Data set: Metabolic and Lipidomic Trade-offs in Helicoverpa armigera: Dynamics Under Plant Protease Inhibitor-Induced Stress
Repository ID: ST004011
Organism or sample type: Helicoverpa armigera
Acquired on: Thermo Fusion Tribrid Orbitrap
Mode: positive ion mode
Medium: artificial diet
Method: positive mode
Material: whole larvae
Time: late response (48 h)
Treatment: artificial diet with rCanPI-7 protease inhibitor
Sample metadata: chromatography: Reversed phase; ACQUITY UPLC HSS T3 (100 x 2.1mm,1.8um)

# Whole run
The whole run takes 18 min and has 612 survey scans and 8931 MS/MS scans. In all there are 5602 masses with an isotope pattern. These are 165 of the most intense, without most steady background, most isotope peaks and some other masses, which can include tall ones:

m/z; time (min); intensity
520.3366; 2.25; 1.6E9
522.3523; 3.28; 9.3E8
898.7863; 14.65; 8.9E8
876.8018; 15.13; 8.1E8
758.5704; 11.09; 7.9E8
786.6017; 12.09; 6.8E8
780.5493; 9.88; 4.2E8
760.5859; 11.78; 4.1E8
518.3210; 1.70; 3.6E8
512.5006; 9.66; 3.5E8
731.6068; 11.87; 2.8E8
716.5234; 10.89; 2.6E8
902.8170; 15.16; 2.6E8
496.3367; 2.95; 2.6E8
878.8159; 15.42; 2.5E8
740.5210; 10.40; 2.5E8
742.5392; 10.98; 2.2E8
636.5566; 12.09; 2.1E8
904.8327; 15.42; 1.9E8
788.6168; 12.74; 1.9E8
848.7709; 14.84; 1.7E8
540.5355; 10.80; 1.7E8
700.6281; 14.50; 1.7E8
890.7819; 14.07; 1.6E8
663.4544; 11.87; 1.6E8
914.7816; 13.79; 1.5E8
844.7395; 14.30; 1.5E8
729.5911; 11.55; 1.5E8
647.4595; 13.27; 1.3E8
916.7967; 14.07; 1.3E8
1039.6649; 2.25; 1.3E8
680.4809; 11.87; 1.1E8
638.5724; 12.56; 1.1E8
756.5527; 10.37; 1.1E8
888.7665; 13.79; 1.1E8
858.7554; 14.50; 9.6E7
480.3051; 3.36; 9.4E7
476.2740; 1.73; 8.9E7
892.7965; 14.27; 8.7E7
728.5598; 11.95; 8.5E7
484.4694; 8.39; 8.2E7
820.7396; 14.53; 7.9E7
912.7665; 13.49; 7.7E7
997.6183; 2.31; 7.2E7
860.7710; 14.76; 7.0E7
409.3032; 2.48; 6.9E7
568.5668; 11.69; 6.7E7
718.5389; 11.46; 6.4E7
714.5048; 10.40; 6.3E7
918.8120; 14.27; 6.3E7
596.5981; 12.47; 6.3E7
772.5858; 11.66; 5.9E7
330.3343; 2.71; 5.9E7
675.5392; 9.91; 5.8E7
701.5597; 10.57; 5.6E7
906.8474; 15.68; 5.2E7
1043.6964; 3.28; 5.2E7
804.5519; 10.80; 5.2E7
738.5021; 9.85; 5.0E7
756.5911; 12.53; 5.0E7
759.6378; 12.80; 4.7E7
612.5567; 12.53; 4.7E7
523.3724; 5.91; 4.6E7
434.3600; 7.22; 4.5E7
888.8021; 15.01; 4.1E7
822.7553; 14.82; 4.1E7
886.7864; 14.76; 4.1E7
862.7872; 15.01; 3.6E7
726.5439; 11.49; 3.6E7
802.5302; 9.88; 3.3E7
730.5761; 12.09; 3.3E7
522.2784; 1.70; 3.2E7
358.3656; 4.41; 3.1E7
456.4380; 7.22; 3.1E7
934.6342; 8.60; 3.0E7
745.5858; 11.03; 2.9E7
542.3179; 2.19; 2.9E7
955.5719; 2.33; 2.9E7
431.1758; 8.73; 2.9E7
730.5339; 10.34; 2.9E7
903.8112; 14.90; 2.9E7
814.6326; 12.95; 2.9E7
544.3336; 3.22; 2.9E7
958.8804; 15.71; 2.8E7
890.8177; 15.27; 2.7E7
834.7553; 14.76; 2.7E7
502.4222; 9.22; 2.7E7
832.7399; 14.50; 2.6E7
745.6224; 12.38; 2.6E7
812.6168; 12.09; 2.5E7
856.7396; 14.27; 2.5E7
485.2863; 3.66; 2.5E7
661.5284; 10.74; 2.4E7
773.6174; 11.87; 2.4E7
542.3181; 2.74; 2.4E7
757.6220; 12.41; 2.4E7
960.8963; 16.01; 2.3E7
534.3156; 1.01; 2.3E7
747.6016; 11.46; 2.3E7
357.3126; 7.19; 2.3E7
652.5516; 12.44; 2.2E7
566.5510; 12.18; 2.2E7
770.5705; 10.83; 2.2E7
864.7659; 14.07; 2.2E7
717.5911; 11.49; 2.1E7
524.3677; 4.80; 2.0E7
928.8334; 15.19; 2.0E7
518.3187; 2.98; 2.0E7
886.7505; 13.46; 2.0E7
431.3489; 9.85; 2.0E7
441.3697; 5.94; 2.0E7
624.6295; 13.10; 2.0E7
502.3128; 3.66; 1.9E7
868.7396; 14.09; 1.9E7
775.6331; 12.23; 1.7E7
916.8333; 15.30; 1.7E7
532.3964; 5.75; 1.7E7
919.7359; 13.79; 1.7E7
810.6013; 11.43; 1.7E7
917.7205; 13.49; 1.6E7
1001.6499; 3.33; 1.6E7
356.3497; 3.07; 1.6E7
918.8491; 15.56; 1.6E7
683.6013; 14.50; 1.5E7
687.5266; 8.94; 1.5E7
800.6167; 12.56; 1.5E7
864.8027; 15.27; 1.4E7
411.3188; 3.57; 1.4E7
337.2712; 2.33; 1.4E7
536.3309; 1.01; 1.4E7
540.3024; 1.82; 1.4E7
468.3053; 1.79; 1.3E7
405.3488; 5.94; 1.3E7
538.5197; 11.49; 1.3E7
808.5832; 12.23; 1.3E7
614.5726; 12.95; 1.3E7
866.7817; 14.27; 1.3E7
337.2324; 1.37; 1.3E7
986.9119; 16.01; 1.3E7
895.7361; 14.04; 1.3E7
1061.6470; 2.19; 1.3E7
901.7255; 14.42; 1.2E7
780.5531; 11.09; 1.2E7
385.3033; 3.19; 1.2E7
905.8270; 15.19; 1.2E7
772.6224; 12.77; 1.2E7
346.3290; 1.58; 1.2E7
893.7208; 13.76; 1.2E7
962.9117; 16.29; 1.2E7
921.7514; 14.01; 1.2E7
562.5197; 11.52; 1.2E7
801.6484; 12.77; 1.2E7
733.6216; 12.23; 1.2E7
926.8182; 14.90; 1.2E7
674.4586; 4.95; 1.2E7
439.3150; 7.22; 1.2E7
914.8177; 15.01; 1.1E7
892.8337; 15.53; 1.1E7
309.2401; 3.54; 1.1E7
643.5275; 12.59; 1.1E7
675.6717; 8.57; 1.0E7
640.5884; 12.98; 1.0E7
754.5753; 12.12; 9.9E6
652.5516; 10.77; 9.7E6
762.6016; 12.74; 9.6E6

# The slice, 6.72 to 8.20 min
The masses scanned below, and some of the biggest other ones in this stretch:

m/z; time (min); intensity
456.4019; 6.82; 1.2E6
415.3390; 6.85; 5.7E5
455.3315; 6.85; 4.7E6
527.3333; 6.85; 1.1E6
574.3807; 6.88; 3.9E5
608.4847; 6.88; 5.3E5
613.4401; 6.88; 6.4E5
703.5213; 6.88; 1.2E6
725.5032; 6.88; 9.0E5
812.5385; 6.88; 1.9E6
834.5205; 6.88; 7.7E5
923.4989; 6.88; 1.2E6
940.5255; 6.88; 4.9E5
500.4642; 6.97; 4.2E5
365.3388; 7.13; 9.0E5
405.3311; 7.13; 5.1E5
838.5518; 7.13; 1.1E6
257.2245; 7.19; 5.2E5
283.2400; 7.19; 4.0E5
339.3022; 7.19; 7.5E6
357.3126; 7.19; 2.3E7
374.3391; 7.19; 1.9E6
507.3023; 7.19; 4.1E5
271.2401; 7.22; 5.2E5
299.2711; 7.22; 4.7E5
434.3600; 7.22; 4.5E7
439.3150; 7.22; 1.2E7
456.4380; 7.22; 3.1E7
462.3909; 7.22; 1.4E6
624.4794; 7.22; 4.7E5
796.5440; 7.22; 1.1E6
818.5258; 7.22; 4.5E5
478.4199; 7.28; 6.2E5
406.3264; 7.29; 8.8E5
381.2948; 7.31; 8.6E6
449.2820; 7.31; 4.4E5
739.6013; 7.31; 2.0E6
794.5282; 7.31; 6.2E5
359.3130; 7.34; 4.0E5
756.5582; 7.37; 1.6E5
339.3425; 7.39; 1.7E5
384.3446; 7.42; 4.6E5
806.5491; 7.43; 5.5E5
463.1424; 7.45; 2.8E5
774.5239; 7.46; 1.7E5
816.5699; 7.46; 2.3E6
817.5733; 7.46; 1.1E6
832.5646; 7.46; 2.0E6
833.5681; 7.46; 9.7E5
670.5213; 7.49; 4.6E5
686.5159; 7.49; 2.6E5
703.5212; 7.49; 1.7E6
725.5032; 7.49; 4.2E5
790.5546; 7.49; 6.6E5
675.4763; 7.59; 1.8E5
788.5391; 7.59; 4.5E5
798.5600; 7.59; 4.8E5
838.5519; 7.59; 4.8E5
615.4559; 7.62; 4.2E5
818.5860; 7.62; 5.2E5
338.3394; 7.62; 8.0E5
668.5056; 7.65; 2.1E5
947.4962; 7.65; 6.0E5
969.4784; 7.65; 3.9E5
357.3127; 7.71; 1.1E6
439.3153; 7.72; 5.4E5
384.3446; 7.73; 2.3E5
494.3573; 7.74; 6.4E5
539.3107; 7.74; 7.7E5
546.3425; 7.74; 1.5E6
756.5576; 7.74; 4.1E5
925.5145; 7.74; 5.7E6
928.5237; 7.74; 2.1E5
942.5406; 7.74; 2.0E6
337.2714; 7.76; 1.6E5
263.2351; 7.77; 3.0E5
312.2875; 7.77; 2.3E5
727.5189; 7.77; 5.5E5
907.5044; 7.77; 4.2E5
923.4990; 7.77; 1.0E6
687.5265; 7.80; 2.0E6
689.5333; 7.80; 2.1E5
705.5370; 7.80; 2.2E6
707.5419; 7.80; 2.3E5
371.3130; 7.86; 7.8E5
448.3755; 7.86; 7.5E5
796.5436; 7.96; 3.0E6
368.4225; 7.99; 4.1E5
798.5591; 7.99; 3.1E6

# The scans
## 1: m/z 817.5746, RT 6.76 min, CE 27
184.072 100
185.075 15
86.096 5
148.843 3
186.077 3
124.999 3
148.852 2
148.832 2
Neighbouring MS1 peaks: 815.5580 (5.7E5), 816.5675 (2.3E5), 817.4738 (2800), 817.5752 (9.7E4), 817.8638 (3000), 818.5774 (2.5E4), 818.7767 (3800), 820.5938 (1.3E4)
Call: Probably PC 36:3;O2, C44H82NO10P, as [M+H]+. What was isolated is the M+1 isotope of that ion. (p = 0.71)

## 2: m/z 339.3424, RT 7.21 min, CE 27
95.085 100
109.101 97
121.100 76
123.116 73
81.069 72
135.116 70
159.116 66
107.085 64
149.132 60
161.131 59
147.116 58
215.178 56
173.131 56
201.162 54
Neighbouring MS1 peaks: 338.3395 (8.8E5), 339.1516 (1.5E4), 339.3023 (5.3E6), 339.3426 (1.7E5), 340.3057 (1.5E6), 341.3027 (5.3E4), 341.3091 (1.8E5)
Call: Best ion formula, uncertain: C22H44NO+. What was isolated is the M+1 isotope of that ion. (p = 0.58) The spectrum may be mixed.

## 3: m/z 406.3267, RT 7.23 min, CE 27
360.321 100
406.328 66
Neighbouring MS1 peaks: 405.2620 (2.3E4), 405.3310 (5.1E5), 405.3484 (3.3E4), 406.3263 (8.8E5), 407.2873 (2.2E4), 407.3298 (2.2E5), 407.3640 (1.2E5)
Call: Ion C23H45NNaO3+, likely [M+Na]+ of C23H45NO3; structure open. Another ion of the same compound would help confirm this. (p = 0.86).
Assigned peaks:
- 360.321: C22H43NNaO+ (loss of CH2O2)
- 406.328: C23H45NNaO3+ (precursor)

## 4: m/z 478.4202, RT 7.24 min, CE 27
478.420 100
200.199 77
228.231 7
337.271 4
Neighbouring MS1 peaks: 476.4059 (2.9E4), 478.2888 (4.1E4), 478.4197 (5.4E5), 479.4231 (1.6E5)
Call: Best ion formula, uncertain: C28H57NNaO3+. Another ion of the same compound would help confirm this. (p = 0.63).
Assigned peaks:
- 200.199: C12H26NO+
- 228.231: C14H30NO+
- 337.271: C19H38NaO3+
- 478.420: C28H57NNaO3+ (precursor)

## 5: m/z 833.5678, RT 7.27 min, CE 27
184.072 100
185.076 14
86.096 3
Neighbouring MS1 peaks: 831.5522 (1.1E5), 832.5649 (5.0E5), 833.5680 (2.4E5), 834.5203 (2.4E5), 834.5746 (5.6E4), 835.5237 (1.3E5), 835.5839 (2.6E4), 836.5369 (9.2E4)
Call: Best ion formula, uncertain: C44H83NO11P+. What was isolated is the M+1 isotope of that ion. (p = 0.70)

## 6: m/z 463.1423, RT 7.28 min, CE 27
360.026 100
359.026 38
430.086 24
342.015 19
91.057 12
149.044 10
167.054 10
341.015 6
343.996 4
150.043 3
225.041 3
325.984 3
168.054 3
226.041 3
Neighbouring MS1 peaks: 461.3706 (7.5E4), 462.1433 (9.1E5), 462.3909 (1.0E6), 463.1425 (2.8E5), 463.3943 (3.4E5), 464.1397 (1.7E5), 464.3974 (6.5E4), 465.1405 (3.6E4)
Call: Reads as siloxane background ion. A better scan would help confirm this. (p = 0.93) The spectrum may be mixed.

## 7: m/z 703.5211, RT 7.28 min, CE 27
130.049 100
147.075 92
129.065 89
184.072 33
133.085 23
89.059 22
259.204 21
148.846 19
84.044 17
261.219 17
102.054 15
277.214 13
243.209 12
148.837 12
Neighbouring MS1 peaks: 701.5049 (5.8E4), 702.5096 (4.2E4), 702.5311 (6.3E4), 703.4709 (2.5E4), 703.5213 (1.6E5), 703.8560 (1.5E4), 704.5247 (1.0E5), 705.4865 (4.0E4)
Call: By mass alone: 102.054 C4H8NO2+, 89.059 C4H9O2+. No confident formula. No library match.

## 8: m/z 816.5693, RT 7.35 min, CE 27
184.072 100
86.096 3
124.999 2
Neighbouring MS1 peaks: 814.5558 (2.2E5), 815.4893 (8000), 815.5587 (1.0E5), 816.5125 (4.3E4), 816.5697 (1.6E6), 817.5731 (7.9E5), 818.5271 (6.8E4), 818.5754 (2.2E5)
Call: Probably PC 36:3;O2, C44H82NO10P, as [M+H]+. (p = 0.88).
Assigned peaks:
- 184.072: C5H15NO4P+

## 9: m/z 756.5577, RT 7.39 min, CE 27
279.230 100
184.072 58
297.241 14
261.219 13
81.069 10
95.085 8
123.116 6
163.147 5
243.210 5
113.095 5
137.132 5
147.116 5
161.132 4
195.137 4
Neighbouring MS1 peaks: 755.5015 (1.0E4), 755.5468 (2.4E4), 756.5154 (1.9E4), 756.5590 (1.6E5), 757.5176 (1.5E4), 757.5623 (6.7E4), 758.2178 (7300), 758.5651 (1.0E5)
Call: phosphatidylcholine; PC 34:3; C42H78NO8P; [M+H]+.
Assigned peaks:
- 81.069: C6H9+
- 95.085: C7H11+
- 113.095: C7H13O+
- 123.116: C9H15+
- 137.132: C10H17+
- 147.116: C11H15+
- 161.132: C12H17+
- 163.147: C12H19+
- 184.072: C5H15NO4P+
- 195.137: C12H19O2+
- 243.210: C18H27+
- 261.219: C18H29O+
- 279.230: C18H31O2+
- 297.241: C18H33O3+

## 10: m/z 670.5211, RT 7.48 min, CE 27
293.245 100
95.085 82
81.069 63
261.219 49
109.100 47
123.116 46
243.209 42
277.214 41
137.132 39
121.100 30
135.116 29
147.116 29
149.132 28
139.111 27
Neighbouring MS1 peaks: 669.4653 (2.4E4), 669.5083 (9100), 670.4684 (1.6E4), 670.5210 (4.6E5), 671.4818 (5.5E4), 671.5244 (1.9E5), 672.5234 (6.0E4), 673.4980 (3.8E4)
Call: Ion C38H72NO8+, likely [M+NH4]+ of C38H68O8; structure open. (p = 0.76).
Assigned peaks:
- 81.069: C6H9+
- 95.085: C7H11+
- 109.100: C8H13+
- 121.100: C9H13+
- 123.116: C9H15+
- 135.116: C10H15+
- 137.132: C10H17+
- 139.111: C9H15O+
- 147.116: C11H15+
- 149.132: C11H17+
- 243.209: C18H27+
- 261.219: C18H29O+
- 277.214: C18H29O2+
- 293.245: C19H33O2+

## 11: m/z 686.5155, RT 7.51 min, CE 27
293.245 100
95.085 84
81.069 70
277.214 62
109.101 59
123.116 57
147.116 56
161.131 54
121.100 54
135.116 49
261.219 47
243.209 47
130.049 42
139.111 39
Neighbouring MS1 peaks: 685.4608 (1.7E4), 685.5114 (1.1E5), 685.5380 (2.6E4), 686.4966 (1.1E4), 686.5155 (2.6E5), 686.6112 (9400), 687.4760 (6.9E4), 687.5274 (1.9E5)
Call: Tentative formulas, best first: C38H73NO7P+ 0.18. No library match.

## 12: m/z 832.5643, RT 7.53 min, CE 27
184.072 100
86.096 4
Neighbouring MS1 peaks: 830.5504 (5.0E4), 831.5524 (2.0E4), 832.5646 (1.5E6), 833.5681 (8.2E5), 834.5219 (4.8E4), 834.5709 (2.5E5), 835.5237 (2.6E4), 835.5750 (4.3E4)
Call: Best ion formula, uncertain: C44H83NO11P+. (p = 0.72). Likely class: Glycerophospholipids.
Assigned peaks:
- 86.096: C5H12N+
- 184.072: C5H15NO4P+

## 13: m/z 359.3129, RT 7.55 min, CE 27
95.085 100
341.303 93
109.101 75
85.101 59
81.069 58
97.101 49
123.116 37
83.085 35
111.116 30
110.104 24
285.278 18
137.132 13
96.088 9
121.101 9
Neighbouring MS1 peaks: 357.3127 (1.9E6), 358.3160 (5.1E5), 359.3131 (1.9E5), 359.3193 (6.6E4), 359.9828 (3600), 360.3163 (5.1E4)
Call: Level 3: C21H42O4 | [M+H]+ | MG 18:0 or isomer.
Assigned peaks:
- 81.069: C6H9+
- 83.085: C6H11+
- 85.101: C6H13+
- 95.085: C7H11+
- 97.101: C7H13+
- 109.101: C8H13+
- 111.116: C8H15+
- 121.101: C9H13+
- 123.116: C9H15+
- 137.132: C10H17+
- 285.278: C18H37O2+ (loss of C3H6O2)
- 341.303: C21H41O3+ (loss of H2O)

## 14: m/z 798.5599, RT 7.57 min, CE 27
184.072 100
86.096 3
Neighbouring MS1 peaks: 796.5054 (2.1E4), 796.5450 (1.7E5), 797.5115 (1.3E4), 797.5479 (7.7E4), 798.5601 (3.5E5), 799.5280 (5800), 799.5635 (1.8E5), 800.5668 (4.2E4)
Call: [M+H]+ of PC 36:4;O, C44H80NO9P. (p = 0.98).
Assigned peaks:
- 184.072: C5H15NO4P+

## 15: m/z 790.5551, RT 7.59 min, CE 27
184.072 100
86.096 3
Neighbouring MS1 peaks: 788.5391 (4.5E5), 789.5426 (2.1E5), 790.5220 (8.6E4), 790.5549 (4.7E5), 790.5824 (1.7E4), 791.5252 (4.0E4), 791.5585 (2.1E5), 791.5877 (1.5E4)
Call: Ion C42H81NO10P+, likely [M+H]+ of C42H80NO10P; structure open. (p = 0.94). Likely class: Glycerophospholipids.
Assigned peaks:
- 184.072: C5H15NO4P+

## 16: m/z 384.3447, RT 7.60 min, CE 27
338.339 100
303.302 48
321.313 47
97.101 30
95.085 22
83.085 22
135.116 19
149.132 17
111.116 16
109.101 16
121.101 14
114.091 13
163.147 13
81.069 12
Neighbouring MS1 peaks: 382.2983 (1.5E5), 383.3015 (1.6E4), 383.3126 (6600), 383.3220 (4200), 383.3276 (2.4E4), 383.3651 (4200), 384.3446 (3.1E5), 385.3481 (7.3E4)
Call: Ion C23H46NO3+, likely [M+H]+ of C23H45NO3; structure open. (p = 0.93).
Structure candidates for C23H45NO3 [M+H]+, most likely first:
- 23-amino-23-oxotricosanoic acid, NC(=O)CCCCCCCCCCCCCCCCCCCCCC(=O)O (0.13)
- none of these (0.87)
Assigned peaks:
- 81.069: C6H9+
- 83.085: C6H11+
- 95.085: C7H11+
- 97.101: C7H13+
- 109.101: C8H13+
- 111.116: C8H15+
- 114.091: C6H12NO+
- 121.101: C9H13+
- 135.116: C10H15+
- 149.132: C11H17+
- 163.147: C12H19+
- 303.302: C22H39+
- 321.313: C22H41O+ (loss of CH5NO2)
- 338.339: C22H44NO+ (loss of CH2O2)

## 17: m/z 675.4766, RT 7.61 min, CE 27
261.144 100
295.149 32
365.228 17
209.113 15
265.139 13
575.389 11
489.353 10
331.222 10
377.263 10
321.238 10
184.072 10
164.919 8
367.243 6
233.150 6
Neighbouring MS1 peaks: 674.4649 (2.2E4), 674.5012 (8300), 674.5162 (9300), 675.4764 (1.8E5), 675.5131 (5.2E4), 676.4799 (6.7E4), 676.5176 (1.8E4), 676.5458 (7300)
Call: Appears at about the same time as scan 10, and together they fit one molecule, C38H68O8, as [M+NH4]+ there and [M+Na]+ here. So this ion is probably C38H68NaO8+.
Assigned peaks:
- 209.113: C10H18NaO3+
- 233.150: C13H22NaO2+
- 261.144: C14H22NaO3+
- 265.139: C13H22NaO4+
- 575.389: C32H56NaO7+

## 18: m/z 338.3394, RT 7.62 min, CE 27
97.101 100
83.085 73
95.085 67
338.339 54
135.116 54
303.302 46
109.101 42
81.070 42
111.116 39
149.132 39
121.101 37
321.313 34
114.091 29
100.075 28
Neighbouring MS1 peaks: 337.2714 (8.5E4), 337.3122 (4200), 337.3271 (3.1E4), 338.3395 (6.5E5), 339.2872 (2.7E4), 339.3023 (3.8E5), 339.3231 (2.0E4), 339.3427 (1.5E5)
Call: Ion formula C22H44NO+; adduct and structure open. (p = 1.00). Likely class: Fatty Acyls. Possibly formed in the source.
Assigned peaks:
- 81.070: C6H9+
- 83.085: C6H11+
- 95.085: C7H11+
- 97.101: C7H13+
- 100.075: C5H10NO+
- 109.101: C8H13+
- 111.116: C8H15+
- 114.091: C6H12NO+
- 121.101: C9H13+
- 135.116: C10H15+
- 149.132: C11H17+
- 303.302: C22H39+ (loss of H2O + NH3)
- 321.313: C22H41O+ (loss of NH3)
- 338.339: C22H44NO+ (precursor)

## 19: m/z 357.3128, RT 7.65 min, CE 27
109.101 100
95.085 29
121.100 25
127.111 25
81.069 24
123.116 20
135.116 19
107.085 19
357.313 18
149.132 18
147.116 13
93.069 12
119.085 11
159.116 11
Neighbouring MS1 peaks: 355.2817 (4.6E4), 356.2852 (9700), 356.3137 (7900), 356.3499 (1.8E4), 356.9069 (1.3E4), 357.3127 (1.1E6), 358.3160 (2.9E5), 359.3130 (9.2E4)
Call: Ion formula C25H41O+; adduct and structure open. (p = 0.99).
Assigned peaks:
- 81.069: C6H9+
- 93.069: C7H9+
- 95.085: C7H11+
- 107.085: C8H11+
- 109.101: C8H13+
- 119.085: C9H11+
- 121.100: C9H13+
- 123.116: C9H15+
- 127.111: C8H15O+
- 135.116: C10H15+
- 147.116: C11H15+
- 149.132: C11H17+
- 159.116: C12H15+
- 357.313: C25H41O+ (precursor)

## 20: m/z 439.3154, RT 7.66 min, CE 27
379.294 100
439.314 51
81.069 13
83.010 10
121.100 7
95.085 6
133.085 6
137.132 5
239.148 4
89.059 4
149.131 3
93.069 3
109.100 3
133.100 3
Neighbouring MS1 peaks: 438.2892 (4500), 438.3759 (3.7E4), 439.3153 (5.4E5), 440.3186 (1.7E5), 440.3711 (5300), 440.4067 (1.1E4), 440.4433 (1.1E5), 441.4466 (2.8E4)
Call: Ion C27H44NaO3+, likely [M+Na]+ of C27H44O3; structure open. (p = 0.93).
Structure candidates for C27H44O3 [M+Na]+, most likely first:
- CC(=O)OCC=C(C)CCC=C(C)CCC(=O)C(C)CCC=C(C)CCC=C(C)C (0.20)
- CC(=O)OCC=C(C)CCC=C(C)C(O)CC=C(C)CCC=C(C)CCC=C(C)C (0.05)
- none of these (0.75)
Assigned peaks:
- 81.069: C6H9+
- 83.010: C2H4NaO2+
- 95.085: C7H11+
- 121.100: C9H13+
- 137.132: C10H17+
- 379.294: C25H40NaO+ (loss of C2H4O2)
- 439.314: C27H44NaO3+ (precursor)

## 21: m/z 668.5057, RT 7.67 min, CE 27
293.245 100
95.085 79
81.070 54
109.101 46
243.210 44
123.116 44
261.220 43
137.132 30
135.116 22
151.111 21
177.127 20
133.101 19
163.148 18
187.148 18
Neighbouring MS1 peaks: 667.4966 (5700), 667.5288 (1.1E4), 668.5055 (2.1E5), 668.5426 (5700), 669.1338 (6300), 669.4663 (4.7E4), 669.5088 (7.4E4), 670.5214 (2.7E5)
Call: By mass alone: 163.148 C12H19+, 137.132 C10H17+, 135.116 C10H15+, 133.101 C10H13+, 123.116 C9H15+, 109.101 C8H13+, 95.085 C7H11+, 81.070 C6H9+. Tentative formulas, best first: C38H70NO8+ 0.25; C45H66NO3+ 0.11. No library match.

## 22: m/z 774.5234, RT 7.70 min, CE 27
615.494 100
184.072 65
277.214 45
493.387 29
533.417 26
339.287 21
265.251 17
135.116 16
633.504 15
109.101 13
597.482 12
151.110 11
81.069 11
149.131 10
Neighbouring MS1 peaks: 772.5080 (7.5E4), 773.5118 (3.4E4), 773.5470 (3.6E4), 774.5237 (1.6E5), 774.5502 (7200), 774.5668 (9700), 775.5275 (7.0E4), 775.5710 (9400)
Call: Best ion formula, uncertain: C41H77NO10P+. (p = 0.55).
Assigned peaks:
- 81.069: C6H9+
- 109.101: C8H13+
- 135.116: C10H15+
- 149.131: C11H17+
- 151.110: C10H15O+
- 184.072: C5H15NO4P+
- 265.251: C18H33O+
- 277.214: C18H29O2+
- 339.287: C21H39O3+
- 493.387: C30H53O5+
- 533.417: C33H57O5+
- 615.494: C39H67O5+
- 633.504: C39H69O6+

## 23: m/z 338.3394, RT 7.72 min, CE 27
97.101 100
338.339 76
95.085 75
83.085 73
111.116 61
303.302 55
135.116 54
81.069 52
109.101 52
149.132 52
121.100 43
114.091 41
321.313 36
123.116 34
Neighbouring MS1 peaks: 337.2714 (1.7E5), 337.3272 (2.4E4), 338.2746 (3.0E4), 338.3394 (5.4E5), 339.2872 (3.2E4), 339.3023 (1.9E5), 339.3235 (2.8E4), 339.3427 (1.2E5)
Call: Ion formula C22H44NO+; adduct and structure open. (p = 1.00). Likely class: Fatty Acyls. Possibly formed in the source.
Assigned peaks:
- 81.069: C6H9+
- 83.085: C6H11+
- 95.085: C7H11+
- 97.101: C7H13+
- 109.101: C8H13+
- 111.116: C8H15+
- 114.091: C6H12NO+
- 121.100: C9H13+
- 123.116: C9H15+
- 135.116: C10H15+
- 149.132: C11H17+
- 303.302: C22H39+ (loss of H2O + NH3)
- 321.313: C22H41O+ (loss of NH3)
- 338.339: C22H44NO+ (precursor)

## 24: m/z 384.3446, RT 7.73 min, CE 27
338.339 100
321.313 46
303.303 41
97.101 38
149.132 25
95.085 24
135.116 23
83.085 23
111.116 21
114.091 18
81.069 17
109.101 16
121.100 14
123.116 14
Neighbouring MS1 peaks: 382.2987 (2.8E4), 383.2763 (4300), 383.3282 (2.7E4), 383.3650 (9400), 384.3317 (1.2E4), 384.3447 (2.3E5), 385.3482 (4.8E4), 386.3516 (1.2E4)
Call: Ion C23H46NO3+, likely [M+H]+ of C23H45NO3; structure open. (p = 0.93).
Structure candidates for C23H45NO3 [M+H]+, most likely first:
- 23-amino-23-oxotricosanoic acid, NC(=O)CCCCCCCCCCCCCCCCCCCCCC(=O)O (0.13)
- none of these (0.87)
Assigned peaks:
- 81.069: C6H9+
- 83.085: C6H11+
- 95.085: C7H11+
- 97.101: C7H13+
- 109.101: C8H13+
- 111.116: C8H15+
- 114.091: C6H12NO+
- 121.100: C9H13+
- 123.116: C9H15+
- 135.116: C10H15+
- 149.132: C11H17+
- 303.303: C22H39+
- 321.313: C22H41O+ (loss of CH5NO2)
- 338.339: C22H44NO+ (loss of CH2O2)

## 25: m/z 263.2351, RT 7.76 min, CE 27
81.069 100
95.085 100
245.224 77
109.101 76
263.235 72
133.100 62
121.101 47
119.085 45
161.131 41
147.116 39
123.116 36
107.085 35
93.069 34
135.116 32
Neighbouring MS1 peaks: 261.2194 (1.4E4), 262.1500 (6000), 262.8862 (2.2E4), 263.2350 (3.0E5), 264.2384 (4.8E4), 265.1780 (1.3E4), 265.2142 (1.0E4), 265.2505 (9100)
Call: Ion formula C18H31O+; adduct and structure open. Possibly formed in the source. (p = 1.00).
Assigned peaks:
- 81.069: C6H9+
- 93.069: C7H9+
- 95.085: C7H11+
- 107.085: C8H11+
- 109.101: C8H13+
- 119.085: C9H11+
- 121.101: C9H13+
- 123.116: C9H15+
- 133.100: C10H13+
- 135.116: C10H15+
- 147.116: C11H15+
- 161.131: C12H17+
- 245.224: C18H29+ (loss of H2O)
- 263.235: C18H31O+ (precursor)

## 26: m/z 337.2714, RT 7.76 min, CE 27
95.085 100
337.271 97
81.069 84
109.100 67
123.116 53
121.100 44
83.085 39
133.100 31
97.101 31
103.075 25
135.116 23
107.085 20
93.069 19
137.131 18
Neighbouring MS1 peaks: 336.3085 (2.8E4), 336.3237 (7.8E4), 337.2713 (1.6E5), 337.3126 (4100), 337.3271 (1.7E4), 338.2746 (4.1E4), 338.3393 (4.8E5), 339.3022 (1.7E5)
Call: Ion C21H37O3+, likely [M+H-H2O]+ of C21H38O4; structure open. (p = 0.85).
Assigned peaks:
- 81.069: C6H9+
- 83.085: C6H11+
- 93.069: C7H9+
- 95.085: C7H11+
- 97.101: C7H13+
- 103.075: C5H11O2+
- 107.085: C8H11+
- 109.100: C8H13+
- 121.100: C9H13+
- 123.116: C9H15+
- 133.100: C10H13+
- 135.116: C10H15+
- 137.131: C10H17+
- 337.271: C21H37O3+ (precursor)

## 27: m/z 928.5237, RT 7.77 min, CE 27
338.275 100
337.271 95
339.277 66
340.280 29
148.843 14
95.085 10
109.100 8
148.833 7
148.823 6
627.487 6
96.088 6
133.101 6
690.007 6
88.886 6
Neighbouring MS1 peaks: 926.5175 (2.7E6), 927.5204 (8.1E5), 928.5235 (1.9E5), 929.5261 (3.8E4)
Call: By mass alone: 133.101 C10H13+. No confident formula. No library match.

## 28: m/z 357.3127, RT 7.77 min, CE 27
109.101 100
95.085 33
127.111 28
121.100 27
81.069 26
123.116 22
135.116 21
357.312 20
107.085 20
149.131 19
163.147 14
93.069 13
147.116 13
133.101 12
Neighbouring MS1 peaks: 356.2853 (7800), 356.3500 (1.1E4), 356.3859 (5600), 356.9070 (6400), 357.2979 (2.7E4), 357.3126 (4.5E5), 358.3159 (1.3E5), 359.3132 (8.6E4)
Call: Ion formula C25H41O+; adduct and structure open. (p = 0.99).
Assigned peaks:
- 81.069: C6H9+
- 93.069: C7H9+
- 95.085: C7H11+
- 107.085: C8H11+
- 109.101: C8H13+
- 121.100: C9H13+
- 123.116: C9H15+
- 127.111: C8H15O+
- 133.101: C10H13+
- 135.116: C10H15+
- 147.116: C11H15+
- 149.131: C11H17+
- 163.147: C12H19+
- 357.312: C25H41O+ (precursor)

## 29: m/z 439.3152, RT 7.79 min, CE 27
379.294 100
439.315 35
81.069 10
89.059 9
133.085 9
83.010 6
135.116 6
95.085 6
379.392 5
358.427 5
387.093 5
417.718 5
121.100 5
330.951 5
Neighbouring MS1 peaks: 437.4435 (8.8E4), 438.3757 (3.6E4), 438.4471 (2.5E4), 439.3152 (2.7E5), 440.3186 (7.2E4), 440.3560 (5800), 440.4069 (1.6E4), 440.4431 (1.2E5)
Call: Ion C27H44NaO3+, likely [M+Na]+ of C27H44O3; structure open. (p = 0.90).
Structure candidates for C27H44O3 [M+Na]+, most likely first:
- CC(=O)OCC=C(C)CCC=C(C)CCC(=O)C(C)CCC=C(C)CCC=C(C)C (0.19)
- CC(=O)OCC=C(C)CCC=C(C)C(O)CC=C(C)CCC=C(C)CCC=C(C)C (0.05)
- none of these (0.76)
Assigned peaks:
- 81.069: C6H9+
- 83.010: C2H4NaO2+
- 95.085: C7H11+
- 121.100: C9H13+
- 135.116: C10H15+
- 379.294: C25H40NaO+ (loss of C2H4O2)
- 439.315: C27H44NaO3+ (precursor)

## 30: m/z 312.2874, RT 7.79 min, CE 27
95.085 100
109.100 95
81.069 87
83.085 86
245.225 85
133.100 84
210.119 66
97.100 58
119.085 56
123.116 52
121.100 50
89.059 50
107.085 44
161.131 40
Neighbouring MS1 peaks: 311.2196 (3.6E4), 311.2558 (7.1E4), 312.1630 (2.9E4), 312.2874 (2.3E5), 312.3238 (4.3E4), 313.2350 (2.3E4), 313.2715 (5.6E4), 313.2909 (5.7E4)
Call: Best ion formula, uncertain: C19H38NO2+. Another ion of the same compound would help confirm this. (p = 0.86).
Assigned peaks:
- 81.069: C6H9+
- 83.085: C6H11+
- 95.085: C7H11+
- 97.100: C7H13+
- 107.085: C8H11+
- 109.100: C8H13+
- 119.085: C9H11+
- 121.100: C9H13+
- 123.116: C9H15+
- 133.100: C10H13+
- 161.131: C12H17+
- 245.225: C18H29+

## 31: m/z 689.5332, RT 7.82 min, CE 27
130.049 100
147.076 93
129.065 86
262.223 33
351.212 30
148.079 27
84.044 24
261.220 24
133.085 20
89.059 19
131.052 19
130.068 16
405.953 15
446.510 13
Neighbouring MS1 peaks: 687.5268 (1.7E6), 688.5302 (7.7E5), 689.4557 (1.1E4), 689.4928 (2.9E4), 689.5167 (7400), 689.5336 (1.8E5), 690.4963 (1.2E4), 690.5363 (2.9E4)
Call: By mass alone: 130.049 C5H8NO3+, 89.059 C4H9O2+. No confident formula. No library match.

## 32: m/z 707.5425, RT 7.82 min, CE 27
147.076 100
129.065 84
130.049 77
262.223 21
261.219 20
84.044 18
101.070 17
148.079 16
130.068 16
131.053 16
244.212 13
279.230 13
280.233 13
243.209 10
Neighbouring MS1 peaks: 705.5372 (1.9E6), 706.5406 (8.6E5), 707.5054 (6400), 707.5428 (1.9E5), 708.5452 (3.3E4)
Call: By mass alone: 101.070 C4H9N2O+. No confident formula. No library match.

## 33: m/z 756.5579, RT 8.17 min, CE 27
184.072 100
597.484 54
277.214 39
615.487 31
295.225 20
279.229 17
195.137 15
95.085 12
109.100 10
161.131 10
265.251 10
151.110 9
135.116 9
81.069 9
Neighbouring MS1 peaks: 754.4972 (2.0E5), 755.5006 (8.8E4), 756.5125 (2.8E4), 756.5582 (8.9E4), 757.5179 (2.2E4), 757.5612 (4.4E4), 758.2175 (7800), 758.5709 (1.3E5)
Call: [M+H]+ of PC 34:3, C42H78NO8P (rule-based lipid annotation).
Assigned peaks:
- 81.069: C6H9+
- 95.085: C7H11+
- 109.100: C8H13+
- 135.116: C10H15+
- 151.110: C10H15O+
- 161.131: C12H17+
- 184.072: C5H15NO4P+
- 195.137: C12H19O2+
- 265.251: C18H33O+
- 277.214: C18H29O2+
- 279.229: C18H31O2+
- 295.225: C18H31O3+
- 615.487: C39H68O3P+

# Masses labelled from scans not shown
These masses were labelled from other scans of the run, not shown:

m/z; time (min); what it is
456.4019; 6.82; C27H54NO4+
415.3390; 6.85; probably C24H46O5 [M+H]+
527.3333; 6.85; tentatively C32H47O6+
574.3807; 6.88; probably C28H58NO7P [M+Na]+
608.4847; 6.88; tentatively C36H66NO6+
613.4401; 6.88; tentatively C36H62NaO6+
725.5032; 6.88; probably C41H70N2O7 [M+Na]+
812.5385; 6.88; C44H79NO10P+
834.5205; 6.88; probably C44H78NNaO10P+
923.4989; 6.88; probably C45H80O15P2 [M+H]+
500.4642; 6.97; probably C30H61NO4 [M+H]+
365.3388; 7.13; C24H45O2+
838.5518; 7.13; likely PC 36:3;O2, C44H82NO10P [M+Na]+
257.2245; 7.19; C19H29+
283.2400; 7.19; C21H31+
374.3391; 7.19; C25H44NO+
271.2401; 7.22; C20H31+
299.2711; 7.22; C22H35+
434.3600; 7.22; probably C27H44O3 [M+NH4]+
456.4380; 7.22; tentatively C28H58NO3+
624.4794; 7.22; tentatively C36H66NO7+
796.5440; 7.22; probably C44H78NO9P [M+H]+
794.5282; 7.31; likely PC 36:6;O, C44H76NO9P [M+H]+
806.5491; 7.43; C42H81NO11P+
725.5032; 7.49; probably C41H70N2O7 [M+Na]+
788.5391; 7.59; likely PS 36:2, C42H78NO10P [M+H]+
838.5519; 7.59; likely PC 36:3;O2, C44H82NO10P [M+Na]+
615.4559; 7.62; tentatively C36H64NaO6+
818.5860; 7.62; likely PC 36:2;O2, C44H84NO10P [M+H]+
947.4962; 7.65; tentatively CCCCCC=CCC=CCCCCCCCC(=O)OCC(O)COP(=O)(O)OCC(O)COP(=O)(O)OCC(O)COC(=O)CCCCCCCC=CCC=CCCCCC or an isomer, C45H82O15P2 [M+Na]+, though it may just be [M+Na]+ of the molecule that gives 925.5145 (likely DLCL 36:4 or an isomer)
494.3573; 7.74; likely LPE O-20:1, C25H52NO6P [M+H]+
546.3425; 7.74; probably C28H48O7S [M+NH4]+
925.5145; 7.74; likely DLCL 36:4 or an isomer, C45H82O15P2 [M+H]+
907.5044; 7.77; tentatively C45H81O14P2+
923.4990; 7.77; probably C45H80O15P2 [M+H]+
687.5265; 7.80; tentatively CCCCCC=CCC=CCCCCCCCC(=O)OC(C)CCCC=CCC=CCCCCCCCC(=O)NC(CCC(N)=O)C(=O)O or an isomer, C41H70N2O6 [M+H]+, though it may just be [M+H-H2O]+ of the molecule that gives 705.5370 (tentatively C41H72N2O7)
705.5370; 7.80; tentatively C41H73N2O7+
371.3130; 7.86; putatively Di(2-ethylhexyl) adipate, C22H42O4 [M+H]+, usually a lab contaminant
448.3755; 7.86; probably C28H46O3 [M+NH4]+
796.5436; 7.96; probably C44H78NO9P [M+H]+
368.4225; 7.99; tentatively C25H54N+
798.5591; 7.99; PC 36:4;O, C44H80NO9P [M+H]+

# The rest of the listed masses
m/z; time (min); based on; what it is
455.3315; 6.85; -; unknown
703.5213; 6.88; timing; probably [M+H]+ of the molecule that gives 725.5032 (C41H70N2O7)
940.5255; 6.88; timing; probably [M+NH4]+ of the molecule that gives 923.4989 (C45H80O15P2)
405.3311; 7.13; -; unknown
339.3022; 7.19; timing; probably [M+H-H2O]+ of the molecule that gives 374.3391 (C25H40O)
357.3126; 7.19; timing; probably [M+H]+ of the molecule that gives 374.3391 (C25H40O)
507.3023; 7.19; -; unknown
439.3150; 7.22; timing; probably [M+Na]+ of the molecule that gives 434.3600 (C27H44O3)
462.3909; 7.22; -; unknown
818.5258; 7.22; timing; probably [M+Na]+ of the molecule that gives 796.5440 (C44H78NO9P)
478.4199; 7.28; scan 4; tentatively C28H57NNaO3+
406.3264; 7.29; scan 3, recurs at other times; probably C23H45NO3 [M+Na]+ (perhaps background, or a peak's tail)
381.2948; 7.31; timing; probably [M+Na]+ of the molecule that gives 359.3130 (tentatively MG 18:0 or an isomer)
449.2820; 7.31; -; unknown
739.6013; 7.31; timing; probably [2M+Na]+ of the molecule that gives 359.3130 (tentatively MG 18:0 or an isomer)
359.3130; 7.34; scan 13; tentatively MG 18:0 or an isomer, C21H42O4 [M+H]+
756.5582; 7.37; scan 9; PC 34:3, C42H78NO8P [M+H]+
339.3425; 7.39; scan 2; perhaps an isotope peak of C22H44NO+
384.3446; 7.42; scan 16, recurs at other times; probably C23H45NO3 [M+H]+ (perhaps background, or a peak's tail)
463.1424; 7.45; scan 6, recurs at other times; probably a siloxane background ion (perhaps background, or a peak's tail)
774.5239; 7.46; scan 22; tentatively C41H77NO10P+
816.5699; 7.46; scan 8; likely PC 36:3;O2, C44H82NO10P [M+H]+
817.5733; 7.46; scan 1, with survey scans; probably an isotope peak of 816.5699
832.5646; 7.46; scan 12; tentatively C44H83NO11P+
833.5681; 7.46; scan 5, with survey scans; probably an isotope peak of 832.5646
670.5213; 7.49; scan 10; probably C38H68O8 [M+NH4]+
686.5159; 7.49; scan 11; unknown
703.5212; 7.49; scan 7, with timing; probably [M+H]+ of the molecule that gives 725.5032 (C41H70N2O7)
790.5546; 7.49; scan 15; probably C42H80NO10P [M+H]+
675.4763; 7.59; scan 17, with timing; probably [M+Na]+ of the molecule that gives 670.5213 (C38H68O8)
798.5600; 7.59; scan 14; PC 36:4;O, C44H80NO9P [M+H]+
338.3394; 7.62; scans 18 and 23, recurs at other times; C22H44NO+ (perhaps background, or a peak's tail)
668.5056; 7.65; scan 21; unknown
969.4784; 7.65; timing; probably [M+2Na-H]+ of the molecule that gives 925.5145 (likely DLCL 36:4 or an isomer)
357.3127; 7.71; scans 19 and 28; C25H41O+
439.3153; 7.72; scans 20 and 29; probably C27H44O3 [M+Na]+
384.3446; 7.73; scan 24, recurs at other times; probably C23H45NO3 [M+H]+ (perhaps background, or a peak's tail)
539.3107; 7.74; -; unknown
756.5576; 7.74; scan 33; PC 34:3, C42H78NO8P [M+H]+
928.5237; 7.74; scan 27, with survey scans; probably an isotope peak of 925.5145
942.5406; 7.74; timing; probably [M+NH4]+ of the molecule that gives 925.5145 (likely DLCL 36:4 or an isomer)
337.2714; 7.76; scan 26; probably C21H38O4 [M+H-H2O]+
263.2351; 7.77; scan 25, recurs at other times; C18H31O+ (perhaps background, or a peak's tail)
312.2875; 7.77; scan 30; tentatively C19H38NO2+
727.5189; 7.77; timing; probably [M+Na]+ of the molecule that gives 705.5370 (tentatively C41H72N2O7)
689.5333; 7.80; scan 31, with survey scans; probably an isotope peak of 687.5265
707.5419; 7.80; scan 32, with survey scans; probably an isotope peak of 705.5370

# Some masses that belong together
- At 6.88 min, 2 masses probably come from one molecule, C45H80O15P2: 923.4989 [M+H]+ and 940.5255 [M+NH4]+.
- At 6.88 min, 2 masses probably come from one molecule, C41H70N2O7: 725.5032 [M+Na]+ and 703.5213 [M+H]+.
- At 7.19 min, 3 masses probably come from one molecule, C25H40O: 374.3391 [M+NH4]+, 357.3126 [M+H]+ and 339.3022 [M+H-H2O]+.
- At 7.22 min, 2 masses probably come from one molecule, C27H44O3: 434.3600 [M+NH4]+ and 439.3150 [M+Na]+.
- At 7.22 min, 2 masses probably come from one molecule, C44H78NO9P: 796.5440 [M+H]+ and 818.5258 [M+Na]+.
- At 7.34 min, 3 masses probably come from one molecule, tentatively MG 18:0 or an isomer (C21H42O4): 359.3130 [M+H]+, 381.2948 [M+Na]+ and 739.6013 [2M+Na]+.
- At 7.49 min, 2 masses probably come from one molecule, C38H68O8: 670.5213 [M+NH4]+ and 675.4763 [M+Na]+.
- At 7.49 min, 2 masses probably come from one molecule, C41H70N2O7: 725.5032 [M+Na]+ and 703.5212 [M+H]+.
- At 7.74 min, 3 masses probably come from one molecule, likely DLCL 36:4 or an isomer (C45H82O15P2): 925.5145 [M+H]+, 942.5406 [M+NH4]+ and 969.4784 [M+2Na-H]+.
- At 7.80 min, 2 masses probably come from one molecule, C41H72N2O7: 705.5370 [M+H]+ and 727.5189 [M+Na]+.